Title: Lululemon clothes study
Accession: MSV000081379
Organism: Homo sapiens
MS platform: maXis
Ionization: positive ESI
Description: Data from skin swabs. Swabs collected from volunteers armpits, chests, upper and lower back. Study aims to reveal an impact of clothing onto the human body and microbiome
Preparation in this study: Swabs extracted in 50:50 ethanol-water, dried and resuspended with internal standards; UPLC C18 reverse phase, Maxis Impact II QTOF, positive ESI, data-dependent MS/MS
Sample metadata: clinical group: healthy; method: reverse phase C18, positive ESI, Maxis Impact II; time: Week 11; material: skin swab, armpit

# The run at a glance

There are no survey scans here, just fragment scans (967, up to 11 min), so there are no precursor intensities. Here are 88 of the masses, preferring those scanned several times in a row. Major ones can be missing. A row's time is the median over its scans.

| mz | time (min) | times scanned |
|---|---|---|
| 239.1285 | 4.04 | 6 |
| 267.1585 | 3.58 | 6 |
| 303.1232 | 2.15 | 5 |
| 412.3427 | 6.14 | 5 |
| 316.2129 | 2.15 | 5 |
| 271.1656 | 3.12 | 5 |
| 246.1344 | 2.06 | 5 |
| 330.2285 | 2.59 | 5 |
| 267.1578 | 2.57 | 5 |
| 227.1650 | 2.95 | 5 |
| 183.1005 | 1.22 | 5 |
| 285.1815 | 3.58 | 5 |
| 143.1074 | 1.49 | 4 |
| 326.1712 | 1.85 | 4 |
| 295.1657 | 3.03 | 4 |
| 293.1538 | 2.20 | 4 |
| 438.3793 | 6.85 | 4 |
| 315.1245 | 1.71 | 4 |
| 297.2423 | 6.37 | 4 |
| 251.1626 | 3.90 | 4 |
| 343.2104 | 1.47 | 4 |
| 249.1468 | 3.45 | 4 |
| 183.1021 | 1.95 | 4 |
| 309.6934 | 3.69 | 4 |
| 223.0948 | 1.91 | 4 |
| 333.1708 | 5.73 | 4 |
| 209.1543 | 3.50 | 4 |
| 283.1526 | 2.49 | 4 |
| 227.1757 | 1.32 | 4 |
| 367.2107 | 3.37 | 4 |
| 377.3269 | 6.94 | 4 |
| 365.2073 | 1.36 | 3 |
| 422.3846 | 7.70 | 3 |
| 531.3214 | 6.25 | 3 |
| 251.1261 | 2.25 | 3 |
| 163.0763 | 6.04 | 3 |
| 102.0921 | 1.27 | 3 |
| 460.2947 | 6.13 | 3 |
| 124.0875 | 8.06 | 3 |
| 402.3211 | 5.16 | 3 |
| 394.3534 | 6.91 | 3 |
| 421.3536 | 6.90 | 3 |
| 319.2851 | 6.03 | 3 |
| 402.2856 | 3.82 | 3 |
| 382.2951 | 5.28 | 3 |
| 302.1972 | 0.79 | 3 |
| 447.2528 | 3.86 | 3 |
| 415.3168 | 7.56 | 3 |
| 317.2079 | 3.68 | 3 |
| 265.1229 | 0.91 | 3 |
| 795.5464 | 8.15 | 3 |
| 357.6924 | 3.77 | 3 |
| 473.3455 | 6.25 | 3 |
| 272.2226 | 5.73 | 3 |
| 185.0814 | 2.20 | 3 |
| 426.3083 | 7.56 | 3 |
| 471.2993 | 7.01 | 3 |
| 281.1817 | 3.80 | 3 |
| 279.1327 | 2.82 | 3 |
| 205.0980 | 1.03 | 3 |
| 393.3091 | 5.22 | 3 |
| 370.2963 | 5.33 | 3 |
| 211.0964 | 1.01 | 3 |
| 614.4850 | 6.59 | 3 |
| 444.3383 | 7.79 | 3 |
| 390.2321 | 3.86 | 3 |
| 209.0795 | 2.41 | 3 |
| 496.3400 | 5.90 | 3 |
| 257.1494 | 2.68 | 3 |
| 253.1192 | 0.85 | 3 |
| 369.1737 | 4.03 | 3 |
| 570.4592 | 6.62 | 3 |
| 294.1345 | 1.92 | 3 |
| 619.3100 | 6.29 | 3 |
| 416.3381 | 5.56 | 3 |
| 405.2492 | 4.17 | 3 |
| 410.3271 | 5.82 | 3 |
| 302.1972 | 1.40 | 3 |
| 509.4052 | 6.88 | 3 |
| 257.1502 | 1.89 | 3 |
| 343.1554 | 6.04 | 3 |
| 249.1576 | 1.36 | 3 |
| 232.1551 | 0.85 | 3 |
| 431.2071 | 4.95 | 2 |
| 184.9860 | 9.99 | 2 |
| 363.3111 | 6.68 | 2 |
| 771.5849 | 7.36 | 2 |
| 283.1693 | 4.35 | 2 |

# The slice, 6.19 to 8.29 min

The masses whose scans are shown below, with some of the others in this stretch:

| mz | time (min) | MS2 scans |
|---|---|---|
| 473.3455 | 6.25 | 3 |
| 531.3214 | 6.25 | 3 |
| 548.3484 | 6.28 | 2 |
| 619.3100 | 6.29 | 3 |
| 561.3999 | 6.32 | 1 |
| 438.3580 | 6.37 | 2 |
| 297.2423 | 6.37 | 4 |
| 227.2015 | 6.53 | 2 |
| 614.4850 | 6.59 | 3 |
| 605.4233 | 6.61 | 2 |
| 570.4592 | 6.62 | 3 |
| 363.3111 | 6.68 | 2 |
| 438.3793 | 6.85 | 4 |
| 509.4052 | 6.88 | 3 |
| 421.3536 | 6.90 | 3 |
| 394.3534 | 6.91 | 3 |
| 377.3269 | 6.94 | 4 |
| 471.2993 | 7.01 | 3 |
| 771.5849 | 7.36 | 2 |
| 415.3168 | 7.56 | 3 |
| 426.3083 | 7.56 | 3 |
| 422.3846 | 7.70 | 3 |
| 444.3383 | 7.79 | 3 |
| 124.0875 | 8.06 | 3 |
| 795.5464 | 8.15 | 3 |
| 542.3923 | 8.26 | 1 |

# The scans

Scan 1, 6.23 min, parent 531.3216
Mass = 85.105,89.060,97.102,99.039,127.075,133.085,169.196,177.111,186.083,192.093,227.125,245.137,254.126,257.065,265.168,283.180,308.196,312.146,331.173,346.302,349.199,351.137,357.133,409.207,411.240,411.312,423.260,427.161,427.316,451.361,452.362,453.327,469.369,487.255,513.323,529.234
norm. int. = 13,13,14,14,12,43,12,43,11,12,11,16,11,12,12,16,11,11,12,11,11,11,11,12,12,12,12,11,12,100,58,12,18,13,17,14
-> Composition C24H51O10S+; not identified further. A better scan would help confirm this.

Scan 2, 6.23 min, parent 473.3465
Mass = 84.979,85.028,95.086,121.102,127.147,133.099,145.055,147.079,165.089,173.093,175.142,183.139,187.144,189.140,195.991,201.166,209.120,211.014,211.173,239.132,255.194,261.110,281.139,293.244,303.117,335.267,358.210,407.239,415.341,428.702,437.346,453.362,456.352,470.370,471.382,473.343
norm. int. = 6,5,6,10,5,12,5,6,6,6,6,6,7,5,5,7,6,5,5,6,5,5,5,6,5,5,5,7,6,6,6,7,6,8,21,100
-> Ion formula probably C24H50NaO7+. This ion alone may not settle the call.

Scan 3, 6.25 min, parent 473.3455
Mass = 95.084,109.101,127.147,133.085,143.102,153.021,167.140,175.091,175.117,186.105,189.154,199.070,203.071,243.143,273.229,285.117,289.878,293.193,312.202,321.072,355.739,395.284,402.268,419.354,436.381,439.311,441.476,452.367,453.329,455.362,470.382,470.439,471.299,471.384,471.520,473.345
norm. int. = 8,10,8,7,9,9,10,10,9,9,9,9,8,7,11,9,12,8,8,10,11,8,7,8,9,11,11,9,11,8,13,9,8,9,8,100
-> Ion formula probably C24H50NaO7+. This ion alone may not settle the call.

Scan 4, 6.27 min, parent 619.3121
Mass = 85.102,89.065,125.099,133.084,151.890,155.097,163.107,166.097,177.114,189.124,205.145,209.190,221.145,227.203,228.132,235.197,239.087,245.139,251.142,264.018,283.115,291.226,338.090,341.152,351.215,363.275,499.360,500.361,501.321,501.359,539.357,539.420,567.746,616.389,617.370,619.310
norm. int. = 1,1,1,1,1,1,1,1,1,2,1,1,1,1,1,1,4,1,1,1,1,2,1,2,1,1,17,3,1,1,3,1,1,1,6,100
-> Losses from the precursor: SO3 to 539.357. By mass alone: 85.102 C6H13+. Formula: undetermined. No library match.

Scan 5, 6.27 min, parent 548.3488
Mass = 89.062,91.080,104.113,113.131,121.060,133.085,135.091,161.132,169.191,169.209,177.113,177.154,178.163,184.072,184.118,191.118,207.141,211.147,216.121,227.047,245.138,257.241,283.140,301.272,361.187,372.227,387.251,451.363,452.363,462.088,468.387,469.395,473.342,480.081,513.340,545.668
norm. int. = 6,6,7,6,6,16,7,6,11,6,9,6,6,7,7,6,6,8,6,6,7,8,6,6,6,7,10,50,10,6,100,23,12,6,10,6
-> Ion formula probably C24H54NO10S+. A better scan would help confirm this.

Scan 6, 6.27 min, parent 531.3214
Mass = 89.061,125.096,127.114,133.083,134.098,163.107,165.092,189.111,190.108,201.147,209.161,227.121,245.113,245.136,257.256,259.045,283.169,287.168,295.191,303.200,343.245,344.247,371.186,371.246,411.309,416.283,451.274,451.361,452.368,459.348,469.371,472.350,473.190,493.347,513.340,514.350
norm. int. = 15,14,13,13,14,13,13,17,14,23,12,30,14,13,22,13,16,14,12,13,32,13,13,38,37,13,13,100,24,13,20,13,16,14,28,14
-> Composition C24H51O10S+; not identified further. A better scan would help confirm this.

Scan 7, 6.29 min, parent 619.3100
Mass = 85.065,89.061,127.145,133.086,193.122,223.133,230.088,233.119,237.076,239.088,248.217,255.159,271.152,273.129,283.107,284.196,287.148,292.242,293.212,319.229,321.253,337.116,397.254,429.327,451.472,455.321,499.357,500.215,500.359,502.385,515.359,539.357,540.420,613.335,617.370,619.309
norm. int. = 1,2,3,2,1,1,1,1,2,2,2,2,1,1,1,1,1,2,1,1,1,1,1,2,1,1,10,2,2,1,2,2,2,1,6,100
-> Losses from the precursor: SO3 to 539.357. By mass alone: 89.061 C4H9O2+. Formula: undetermined. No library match.

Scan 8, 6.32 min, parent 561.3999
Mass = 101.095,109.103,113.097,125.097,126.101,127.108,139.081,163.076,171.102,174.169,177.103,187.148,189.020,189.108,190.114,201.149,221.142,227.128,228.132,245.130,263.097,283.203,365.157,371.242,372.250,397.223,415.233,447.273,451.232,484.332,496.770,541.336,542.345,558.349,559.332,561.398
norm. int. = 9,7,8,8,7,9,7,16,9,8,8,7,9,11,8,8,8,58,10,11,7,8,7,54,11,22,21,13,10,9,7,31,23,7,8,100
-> Ion formula probably C28H58NaO9+. This ion alone may not settle the call.

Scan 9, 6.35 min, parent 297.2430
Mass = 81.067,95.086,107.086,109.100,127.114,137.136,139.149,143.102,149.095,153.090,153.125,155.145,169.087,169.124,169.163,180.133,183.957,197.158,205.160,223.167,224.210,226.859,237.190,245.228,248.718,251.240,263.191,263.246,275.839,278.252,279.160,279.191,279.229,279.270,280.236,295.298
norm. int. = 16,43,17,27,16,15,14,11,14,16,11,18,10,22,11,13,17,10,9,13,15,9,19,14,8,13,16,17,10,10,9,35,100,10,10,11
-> Ion formula probably C18H33O3+. (p = 0.88).
Assigned peaks:
95.086 C7H11+
107.086 C8H11+ (C10H22O3 lost)
109.100 C8H13+ (C10H20O3 lost)
139.149 C10H19+ (C8H14O3 lost)
149.095 C10H13O+
153.090 C9H13O2+ (C9H20O lost)
155.145 C10H19O+ (C8H14O2 lost)
169.087 C9H13O3+ (C9H20 lost)
169.124 C10H17O2+ (C8H16O lost)
251.240 C17H31O+ (CH2O2 lost)
279.229 C18H31O2+ (H2O lost)

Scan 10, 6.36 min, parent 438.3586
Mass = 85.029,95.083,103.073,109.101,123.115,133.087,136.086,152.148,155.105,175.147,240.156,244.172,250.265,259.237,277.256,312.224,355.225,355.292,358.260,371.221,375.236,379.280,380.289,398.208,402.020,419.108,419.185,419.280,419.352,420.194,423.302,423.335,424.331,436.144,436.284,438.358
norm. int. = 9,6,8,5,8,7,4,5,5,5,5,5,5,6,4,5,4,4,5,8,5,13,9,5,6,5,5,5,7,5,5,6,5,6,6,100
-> Ion formula probably C26H48NO4+. A better scan would help confirm this.

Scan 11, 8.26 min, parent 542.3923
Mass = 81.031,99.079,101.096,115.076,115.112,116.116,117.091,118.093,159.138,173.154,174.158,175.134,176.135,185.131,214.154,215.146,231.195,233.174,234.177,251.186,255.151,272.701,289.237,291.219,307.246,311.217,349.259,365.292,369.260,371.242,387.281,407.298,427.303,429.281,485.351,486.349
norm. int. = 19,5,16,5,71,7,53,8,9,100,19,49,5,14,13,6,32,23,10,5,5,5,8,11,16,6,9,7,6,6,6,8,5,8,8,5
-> Tentative formulas, best first: C32H52N3O4+ 0.10. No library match.

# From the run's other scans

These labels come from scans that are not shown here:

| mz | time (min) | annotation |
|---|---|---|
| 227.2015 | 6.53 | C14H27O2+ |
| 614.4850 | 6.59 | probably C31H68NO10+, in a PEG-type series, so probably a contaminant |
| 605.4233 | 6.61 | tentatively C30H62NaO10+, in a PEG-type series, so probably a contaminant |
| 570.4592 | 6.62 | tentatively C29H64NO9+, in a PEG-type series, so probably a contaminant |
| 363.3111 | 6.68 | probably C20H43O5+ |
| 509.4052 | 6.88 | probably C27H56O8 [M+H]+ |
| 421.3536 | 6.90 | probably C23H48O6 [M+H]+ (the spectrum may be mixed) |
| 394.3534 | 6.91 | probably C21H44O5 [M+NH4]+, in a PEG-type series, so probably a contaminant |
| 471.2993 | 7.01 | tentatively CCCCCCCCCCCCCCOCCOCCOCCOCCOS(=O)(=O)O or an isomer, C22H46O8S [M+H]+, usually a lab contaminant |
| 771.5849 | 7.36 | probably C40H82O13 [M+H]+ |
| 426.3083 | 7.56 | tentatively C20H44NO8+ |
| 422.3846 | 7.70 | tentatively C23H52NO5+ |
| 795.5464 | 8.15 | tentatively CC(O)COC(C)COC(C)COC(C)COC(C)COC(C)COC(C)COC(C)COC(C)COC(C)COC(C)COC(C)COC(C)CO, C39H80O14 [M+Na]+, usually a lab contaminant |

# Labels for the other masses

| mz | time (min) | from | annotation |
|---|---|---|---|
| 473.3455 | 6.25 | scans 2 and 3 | tentatively C24H50NaO7+, in a PEG-type series, so probably a contaminant |
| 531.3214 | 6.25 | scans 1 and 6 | probably C24H51O10S+ |
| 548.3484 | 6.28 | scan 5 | tentatively C24H54NO10S+ |
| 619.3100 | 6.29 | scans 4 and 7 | unknown |
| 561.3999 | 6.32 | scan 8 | tentatively C28H58NaO9+, in a PEG-type series, so probably a contaminant |
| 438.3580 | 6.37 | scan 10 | tentatively C26H48NO4+ |
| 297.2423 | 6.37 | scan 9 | tentatively C18H33O3+ |
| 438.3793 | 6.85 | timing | probably [M+NH4]+ of the molecule that gives 421.3536 (C23H48O6) |
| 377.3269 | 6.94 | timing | probably [M+H]+ of the molecule that gives 394.3534 (C21H44O5), in a PEG-type series, so probably a contaminant |
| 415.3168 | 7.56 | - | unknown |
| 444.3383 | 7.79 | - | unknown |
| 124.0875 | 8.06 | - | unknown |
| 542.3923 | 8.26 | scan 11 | unknown |

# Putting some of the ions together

- At 6.90 min, 2 masses probably come from one molecule, C23H48O6: 421.3536 [M+H]+ and 438.3793 [M+NH4]+.
- At 6.91 min, 2 masses probably come from one molecule, C21H44O5, in a PEG-type series, so probably a contaminant: 394.3534 [M+NH4]+ and 377.3269 [M+H]+.